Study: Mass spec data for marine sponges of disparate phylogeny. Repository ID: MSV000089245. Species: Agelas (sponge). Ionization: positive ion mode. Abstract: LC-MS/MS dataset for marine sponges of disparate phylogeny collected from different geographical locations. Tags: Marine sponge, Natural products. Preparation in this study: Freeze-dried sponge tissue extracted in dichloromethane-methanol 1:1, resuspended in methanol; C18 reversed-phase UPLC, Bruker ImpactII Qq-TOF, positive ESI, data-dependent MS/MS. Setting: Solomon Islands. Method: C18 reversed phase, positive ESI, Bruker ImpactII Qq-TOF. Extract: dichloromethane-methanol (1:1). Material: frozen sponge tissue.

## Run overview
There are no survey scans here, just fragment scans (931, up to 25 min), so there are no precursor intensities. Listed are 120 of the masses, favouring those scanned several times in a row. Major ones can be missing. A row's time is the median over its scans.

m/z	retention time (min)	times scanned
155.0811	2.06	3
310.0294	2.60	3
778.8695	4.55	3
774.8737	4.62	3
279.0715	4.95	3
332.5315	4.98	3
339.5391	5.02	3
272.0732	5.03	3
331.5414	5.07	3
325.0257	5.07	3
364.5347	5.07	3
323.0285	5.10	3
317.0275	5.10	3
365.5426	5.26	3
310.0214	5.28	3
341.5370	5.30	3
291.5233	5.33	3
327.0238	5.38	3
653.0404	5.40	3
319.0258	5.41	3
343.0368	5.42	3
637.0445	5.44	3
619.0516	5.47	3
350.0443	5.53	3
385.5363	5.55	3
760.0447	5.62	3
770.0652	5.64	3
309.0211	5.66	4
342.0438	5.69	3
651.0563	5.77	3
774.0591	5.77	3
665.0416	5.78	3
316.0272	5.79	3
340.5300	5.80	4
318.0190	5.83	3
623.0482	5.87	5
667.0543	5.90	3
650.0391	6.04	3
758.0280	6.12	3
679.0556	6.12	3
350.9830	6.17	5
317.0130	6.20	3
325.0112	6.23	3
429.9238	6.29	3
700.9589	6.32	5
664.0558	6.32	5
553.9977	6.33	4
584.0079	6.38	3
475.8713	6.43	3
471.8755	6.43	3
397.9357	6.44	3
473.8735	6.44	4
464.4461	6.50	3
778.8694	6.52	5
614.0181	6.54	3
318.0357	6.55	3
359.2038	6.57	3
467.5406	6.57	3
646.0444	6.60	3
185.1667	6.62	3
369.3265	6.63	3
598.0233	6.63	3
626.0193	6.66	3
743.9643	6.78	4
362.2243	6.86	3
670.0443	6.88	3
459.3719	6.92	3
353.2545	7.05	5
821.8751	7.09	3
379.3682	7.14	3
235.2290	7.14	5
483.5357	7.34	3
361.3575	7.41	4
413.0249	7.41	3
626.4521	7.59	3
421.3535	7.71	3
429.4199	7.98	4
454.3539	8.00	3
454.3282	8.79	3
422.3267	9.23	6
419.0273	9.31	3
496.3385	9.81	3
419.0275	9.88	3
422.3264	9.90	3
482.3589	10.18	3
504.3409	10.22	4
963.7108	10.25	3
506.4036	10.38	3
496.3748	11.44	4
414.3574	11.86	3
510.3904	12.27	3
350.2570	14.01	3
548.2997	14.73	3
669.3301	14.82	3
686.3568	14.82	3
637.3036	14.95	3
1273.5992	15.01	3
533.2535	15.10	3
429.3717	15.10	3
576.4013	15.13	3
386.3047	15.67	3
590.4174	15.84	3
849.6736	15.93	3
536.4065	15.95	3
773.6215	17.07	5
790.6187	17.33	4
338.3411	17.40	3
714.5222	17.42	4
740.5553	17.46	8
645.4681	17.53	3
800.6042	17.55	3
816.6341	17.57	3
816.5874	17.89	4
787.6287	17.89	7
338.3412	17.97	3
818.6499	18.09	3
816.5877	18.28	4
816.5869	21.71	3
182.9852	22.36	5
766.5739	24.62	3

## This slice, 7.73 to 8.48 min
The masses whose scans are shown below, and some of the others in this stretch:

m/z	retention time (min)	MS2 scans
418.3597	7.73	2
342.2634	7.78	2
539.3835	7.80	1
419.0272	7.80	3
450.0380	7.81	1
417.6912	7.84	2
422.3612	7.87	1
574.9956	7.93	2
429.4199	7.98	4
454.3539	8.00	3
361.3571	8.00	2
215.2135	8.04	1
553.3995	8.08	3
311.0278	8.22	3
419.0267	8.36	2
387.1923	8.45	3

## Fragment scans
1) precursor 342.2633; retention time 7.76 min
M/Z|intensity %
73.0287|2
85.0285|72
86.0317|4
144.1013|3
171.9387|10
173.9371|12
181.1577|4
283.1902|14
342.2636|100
Lipid: CAR 12:1 (C19H35NO4, [M+H]+).
Annotated peaks:
- m/z 342.2636 C19H36NO4+ precursor
- m/z 283.1902 C16H27O4+ (loss of C3H9N)
- m/z 181.1577 C12H21O+ (loss of C7H15NO3)
- m/z 144.1013 C7H14NO2+ (loss of C12H22O2)
- m/z 85.0285 C4H5O2+

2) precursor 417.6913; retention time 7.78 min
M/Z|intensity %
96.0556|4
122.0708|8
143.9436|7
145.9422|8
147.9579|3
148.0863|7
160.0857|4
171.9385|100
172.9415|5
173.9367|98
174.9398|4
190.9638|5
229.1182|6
Likely inorganic or metal-containing ion. Estimated probability 0.80.

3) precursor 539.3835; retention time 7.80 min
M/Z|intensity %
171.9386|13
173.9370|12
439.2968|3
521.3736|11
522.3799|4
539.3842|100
Best ion formula, uncertain: C33H51N2O4+. A better scan would help confirm this.

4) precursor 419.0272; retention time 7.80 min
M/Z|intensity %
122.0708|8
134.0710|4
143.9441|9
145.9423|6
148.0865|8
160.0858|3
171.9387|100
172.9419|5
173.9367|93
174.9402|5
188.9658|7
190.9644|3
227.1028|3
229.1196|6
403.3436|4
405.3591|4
Likely inorganic or metal-containing ion. Estimated probability 0.80.

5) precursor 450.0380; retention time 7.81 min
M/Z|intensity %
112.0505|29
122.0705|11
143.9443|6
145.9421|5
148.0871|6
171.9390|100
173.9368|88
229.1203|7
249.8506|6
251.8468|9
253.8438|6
Likely inorganic or metal-containing ion. Estimated probability 0.65.

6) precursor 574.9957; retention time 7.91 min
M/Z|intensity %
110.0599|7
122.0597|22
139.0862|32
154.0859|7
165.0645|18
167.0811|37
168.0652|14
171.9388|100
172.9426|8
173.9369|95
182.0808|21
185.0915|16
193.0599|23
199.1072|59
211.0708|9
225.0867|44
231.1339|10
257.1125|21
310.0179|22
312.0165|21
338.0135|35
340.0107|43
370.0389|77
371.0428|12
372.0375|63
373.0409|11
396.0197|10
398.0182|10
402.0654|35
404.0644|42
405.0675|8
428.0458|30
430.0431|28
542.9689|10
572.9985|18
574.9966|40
Mass differences fit CH4O to 542.9689. Fragments with one fitting formula: 168.0652 C8H10NO3+, 167.0811 C8H11N2O2+, 154.0859 C8H12NO2+, 139.0862 C7H11N2O+, 122.0597 C7H8NO+, 110.0599 C6H8NO+. No formula scored well. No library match.

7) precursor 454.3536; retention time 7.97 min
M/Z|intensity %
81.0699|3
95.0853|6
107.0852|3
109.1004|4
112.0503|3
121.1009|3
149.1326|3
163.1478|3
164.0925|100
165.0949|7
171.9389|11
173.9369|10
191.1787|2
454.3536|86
Best ion formula, uncertain: C27H44N5O+. Estimated probability 0.65.
Annotated peaks:
- m/z 454.3536 C27H44N5O+ precursor
- m/z 164.0925 C7H10N5+
- m/z 109.1004 C8H13+
- m/z 95.0853 C7H11+
Ranked candidates:
- agelisamine A, CN=c1ncn(C)c2ncn(CC=C(C)CCC3(C)C(C)CCC4(O)C3CCCC4(C)C)c12 as [M+H]+ 0.25
- CC(=CCn1cnc2c1c(=N)[n+](C)cn2C)CCC1(C)C(C)CCC2(O)C1CCCC2(C)C as [M]+ 0.17
- not listed 0.58

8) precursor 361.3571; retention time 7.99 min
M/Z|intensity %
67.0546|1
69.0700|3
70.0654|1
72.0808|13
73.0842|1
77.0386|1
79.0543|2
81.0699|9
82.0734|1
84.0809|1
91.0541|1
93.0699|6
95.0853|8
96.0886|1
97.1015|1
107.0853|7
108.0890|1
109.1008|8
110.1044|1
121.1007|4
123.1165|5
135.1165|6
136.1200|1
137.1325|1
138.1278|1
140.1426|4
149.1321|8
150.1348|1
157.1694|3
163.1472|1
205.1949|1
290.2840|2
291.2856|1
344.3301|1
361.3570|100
Likely formula C24H44N2 ([M+H]+, ion C24H45N2+). Estimated probability 0.90.
Annotated peaks:
- m/z 361.3570 C24H45N2+ precursor
- m/z 344.3301 C24H42N+ (loss of NH3)
- m/z 290.2840 C20H36N+ (loss of C4H9N)
- m/z 205.1949 C15H25+ (loss of C9H20N2)
- m/z 163.1472 C12H19+ (loss of C12H26N2)
- m/z 157.1694 C9H21N2+
- m/z 149.1321 C11H17+
- m/z 140.1426 C9H18N+
- m/z 138.1278 C9H16N+
- m/z 137.1325 C10H17+
- m/z 135.1165 C10H15+
- m/z 123.1165 C9H15+
- m/z 121.1007 C9H13+
- m/z 109.1008 C8H13+
- m/z 107.0853 C8H11+
- m/z 97.1015 C7H13+
- m/z 95.0853 C7H11+
- m/z 93.0699 C7H9+
- m/z 91.0541 C7H7+
- m/z 84.0809 C5H10N+
- m/z 81.0699 C6H9+
- m/z 79.0543 C6H7+
- m/z 77.0386 C6H5+
- m/z 72.0808 C4H10N+
- m/z 70.0654 C4H8N+
- m/z 69.0700 C5H9+
- m/z 67.0546 C5H7+

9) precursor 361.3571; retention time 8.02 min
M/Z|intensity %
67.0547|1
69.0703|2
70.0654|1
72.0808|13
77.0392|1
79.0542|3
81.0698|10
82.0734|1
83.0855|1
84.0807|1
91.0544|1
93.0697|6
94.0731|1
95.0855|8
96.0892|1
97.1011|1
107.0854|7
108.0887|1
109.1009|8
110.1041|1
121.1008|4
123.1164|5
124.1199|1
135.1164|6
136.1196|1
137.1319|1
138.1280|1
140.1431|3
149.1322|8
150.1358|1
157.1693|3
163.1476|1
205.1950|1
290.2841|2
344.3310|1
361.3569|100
Likely formula C24H44N2 ([M+H]+, ion C24H45N2+). Estimated probability 0.90.
Annotated peaks:
- m/z 361.3569 C24H45N2+ precursor
- m/z 344.3310 C24H42N+ (loss of NH3)
- m/z 290.2841 C20H36N+ (loss of C4H9N)
- m/z 205.1950 C15H25+ (loss of C9H20N2)
- m/z 163.1476 C12H19+ (loss of C12H26N2)
- m/z 157.1693 C9H21N2+
- m/z 149.1322 C11H17+
- m/z 140.1431 C9H18N+
- m/z 138.1280 C9H16N+
- m/z 137.1319 C10H17+
- m/z 135.1164 C10H15+
- m/z 123.1164 C9H15+
- m/z 121.1008 C9H13+
- m/z 109.1009 C8H13+
- m/z 107.0854 C8H11+
- m/z 97.1011 C7H13+
- m/z 95.0855 C7H11+
- m/z 93.0697 C7H9+
- m/z 91.0544 C7H7+
- m/z 84.0807 C5H10N+
- m/z 83.0855 C6H11+
- m/z 81.0698 C6H9+
- m/z 79.0542 C6H7+
- m/z 77.0392 C6H5+
- m/z 72.0808 C4H10N+
- m/z 70.0654 C4H8N+
- m/z 69.0703 C5H9+
- m/z 67.0547 C5H7+

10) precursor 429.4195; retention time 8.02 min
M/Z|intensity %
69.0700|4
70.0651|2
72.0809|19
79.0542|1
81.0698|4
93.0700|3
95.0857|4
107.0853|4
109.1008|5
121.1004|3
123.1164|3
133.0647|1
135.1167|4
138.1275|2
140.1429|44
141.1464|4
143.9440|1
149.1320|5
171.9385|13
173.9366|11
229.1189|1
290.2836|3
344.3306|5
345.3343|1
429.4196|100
Likely formula C29H52N2 ([M+H]+, ion C29H53N2+). A better scan would help confirm this. Estimated probability 0.72.
Annotated peaks:
- m/z 429.4196 C29H53N2+ precursor
- m/z 344.3306 C24H42N+ (loss of C5H11N)
- m/z 290.2836 C20H36N+ (loss of C9H17N)
- m/z 149.1320 C11H17+
- m/z 140.1429 C9H18N+
- m/z 138.1275 C9H16N+
- m/z 135.1167 C10H15+
- m/z 123.1164 C9H15+
- m/z 121.1004 C9H13+
- m/z 109.1008 C8H13+
- m/z 107.0853 C8H11+
- m/z 95.0857 C7H11+
- m/z 93.0700 C7H9+
- m/z 81.0698 C6H9+
- m/z 72.0809 C4H10N+
- m/z 69.0700 C5H9+
Ranked candidates for C29H52N2 [M+H]+:
- CC(C)=CCNCCCCN(CC=C(C)C)CC1C(C)=CCC2C(C)(C)CCCC12C 0.51
- not listed 0.49

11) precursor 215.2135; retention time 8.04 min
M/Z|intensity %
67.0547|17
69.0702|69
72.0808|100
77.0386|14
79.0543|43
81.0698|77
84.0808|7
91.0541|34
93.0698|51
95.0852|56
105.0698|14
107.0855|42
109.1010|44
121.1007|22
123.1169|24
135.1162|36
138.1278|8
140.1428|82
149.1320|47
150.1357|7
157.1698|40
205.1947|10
Fragments with one fitting formula: 157.1698 C9H21N2+, 84.0808 C5H10N+, 72.0808 C4H10N+, 69.0702 C5H9+. No formula scored well. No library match.

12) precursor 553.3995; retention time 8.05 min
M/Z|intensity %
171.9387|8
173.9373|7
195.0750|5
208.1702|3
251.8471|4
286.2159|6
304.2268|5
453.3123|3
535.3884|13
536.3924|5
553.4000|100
Best ion formula, uncertain: C34H53N2O4+. A better scan would help confirm this.

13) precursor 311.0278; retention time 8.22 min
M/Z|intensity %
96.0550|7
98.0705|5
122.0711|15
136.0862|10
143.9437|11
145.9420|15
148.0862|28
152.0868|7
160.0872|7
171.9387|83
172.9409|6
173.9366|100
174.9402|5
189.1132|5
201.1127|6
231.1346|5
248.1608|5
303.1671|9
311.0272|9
Fragments with one fitting formula: 98.0705 C4H8N3+, 96.0550 C4H6N3+. No formula scored well. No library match.

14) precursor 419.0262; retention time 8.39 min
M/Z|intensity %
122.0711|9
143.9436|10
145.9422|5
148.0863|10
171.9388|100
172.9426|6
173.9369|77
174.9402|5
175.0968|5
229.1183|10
Likely inorganic or metal-containing ion. Estimated probability 0.80.

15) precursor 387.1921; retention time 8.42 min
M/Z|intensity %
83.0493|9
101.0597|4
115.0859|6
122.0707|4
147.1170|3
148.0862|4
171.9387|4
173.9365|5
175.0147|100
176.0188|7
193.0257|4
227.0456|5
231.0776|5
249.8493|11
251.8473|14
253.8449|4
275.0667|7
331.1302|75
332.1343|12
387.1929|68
Best ion formula, uncertain: C19H32O6P+. Estimated probability 0.66.
Annotated peaks:
- m/z 387.1929 C19H32O6P+ precursor
- m/z 331.1302 C15H24O6P+ (loss of C4H8)
- m/z 275.0667 C11H16O6P+ (loss of C8H16)
- m/z 231.0776 C10H16O4P+ (loss of C9H16O2)
- m/z 227.0456 C10H12O4P+ (loss of C9H20O2)
- m/z 175.0147 C6H8O4P+
- m/z 83.0493 C5H7O+
Ranked candidates for C19H31O6P [M+H]+:
- CC(C)(C)c1ccc(OP2(=O)OCC(CO)(CO)CO2)c(C(C)(C)C)c1 (in silico) 0.18
- not listed 0.82

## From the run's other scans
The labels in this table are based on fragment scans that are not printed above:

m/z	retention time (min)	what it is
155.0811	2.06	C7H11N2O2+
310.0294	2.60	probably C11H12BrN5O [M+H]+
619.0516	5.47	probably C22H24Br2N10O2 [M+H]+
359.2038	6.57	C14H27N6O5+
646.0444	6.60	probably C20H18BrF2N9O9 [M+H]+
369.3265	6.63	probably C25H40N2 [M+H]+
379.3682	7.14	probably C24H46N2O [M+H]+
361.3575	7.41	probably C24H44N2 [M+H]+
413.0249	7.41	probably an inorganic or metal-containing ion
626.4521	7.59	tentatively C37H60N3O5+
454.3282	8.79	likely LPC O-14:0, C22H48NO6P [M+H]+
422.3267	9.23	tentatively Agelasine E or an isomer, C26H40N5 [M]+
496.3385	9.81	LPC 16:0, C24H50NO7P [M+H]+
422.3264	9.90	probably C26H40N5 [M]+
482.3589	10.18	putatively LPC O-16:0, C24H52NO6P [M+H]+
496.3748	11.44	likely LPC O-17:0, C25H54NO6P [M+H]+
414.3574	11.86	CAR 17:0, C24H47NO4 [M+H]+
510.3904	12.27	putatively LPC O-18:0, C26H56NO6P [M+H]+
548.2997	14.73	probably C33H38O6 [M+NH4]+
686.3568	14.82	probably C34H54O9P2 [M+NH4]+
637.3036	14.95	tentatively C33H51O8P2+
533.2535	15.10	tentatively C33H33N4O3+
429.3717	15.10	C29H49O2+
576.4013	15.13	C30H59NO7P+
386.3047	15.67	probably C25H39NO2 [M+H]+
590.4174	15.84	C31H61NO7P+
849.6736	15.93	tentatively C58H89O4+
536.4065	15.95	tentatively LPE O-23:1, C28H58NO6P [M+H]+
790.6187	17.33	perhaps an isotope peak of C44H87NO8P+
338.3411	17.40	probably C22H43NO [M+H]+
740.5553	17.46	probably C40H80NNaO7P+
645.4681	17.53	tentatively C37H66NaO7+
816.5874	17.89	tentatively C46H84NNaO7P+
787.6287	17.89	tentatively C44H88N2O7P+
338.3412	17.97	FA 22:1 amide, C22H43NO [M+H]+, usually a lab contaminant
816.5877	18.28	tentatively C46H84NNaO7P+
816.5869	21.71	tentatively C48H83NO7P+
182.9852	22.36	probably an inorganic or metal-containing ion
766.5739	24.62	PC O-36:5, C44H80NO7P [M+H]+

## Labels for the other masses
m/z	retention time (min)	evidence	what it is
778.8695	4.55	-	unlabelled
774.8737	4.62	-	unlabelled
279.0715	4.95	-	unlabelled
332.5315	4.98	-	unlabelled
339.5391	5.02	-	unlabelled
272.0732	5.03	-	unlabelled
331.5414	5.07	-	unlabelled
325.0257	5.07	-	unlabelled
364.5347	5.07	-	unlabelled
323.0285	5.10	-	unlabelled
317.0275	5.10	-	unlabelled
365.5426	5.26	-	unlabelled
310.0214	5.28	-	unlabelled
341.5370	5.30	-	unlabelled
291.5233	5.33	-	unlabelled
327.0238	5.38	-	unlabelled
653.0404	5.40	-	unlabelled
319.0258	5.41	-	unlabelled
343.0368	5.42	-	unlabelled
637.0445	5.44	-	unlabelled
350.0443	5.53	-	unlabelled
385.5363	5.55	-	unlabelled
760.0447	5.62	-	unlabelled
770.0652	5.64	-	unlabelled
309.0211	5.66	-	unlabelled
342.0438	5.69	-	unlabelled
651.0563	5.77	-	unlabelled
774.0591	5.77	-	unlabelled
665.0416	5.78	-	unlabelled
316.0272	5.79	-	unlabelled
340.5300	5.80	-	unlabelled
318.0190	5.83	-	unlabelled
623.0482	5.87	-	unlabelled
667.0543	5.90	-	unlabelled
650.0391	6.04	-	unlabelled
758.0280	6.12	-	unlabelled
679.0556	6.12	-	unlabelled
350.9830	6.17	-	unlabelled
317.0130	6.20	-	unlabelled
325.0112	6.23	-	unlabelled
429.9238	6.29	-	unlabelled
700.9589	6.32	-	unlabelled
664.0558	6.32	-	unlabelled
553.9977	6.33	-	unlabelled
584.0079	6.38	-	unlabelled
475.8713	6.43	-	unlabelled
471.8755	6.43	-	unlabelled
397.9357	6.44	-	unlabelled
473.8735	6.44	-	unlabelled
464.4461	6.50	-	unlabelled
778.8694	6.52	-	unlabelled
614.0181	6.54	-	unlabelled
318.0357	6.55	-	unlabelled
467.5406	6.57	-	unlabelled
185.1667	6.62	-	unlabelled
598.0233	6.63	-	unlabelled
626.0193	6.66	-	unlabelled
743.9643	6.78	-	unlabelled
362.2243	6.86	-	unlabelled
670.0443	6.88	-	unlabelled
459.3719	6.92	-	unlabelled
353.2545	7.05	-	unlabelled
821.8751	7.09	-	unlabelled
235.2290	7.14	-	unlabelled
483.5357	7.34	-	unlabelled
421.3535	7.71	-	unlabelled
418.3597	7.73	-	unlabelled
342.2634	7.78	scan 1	CAR 12:1, C19H35NO4 [M+H]+
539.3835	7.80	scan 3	tentatively C33H51N2O4+
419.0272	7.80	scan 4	probably an inorganic or metal-containing ion
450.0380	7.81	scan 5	probably an inorganic or metal-containing ion
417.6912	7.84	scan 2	probably an inorganic or metal-containing ion
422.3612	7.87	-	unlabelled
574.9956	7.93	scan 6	unlabelled
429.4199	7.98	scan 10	probably C29H52N2 [M+H]+
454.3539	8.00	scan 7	tentatively C27H44N5O+
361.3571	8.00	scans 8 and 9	probably C24H44N2 [M+H]+
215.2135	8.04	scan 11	unlabelled
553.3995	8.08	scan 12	tentatively C34H53N2O4+
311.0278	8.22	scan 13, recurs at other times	unlabelled (perhaps background, or a peak's tail)
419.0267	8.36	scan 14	probably an inorganic or metal-containing ion
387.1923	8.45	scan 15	tentatively C19H32O6P+
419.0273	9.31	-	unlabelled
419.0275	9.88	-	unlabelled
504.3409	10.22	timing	probably [M+Na]+ of the molecule that gives 482.3589 (putatively LPC O-16:0)
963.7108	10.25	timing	probably [2M+H]+ of the molecule that gives 482.3589 (putatively LPC O-16:0)
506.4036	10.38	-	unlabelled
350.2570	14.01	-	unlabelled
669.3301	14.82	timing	probably [M+H]+ of the molecule that gives 686.3568 (C34H54O9P2)
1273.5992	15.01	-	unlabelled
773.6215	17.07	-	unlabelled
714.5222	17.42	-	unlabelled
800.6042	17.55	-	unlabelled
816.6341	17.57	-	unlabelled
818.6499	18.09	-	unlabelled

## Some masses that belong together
- At 10.18 min, 3 masses probably come from one molecule, putatively LPC O-16:0 (C24H52NO6P): 482.3589 [M+H]+, 504.3409 [M+Na]+ and 963.7108 [2M+H]+.
- At 14.82 min, 2 masses probably come from one molecule, C34H54O9P2: 686.3568 [M+NH4]+ and 669.3301 [M+H]+.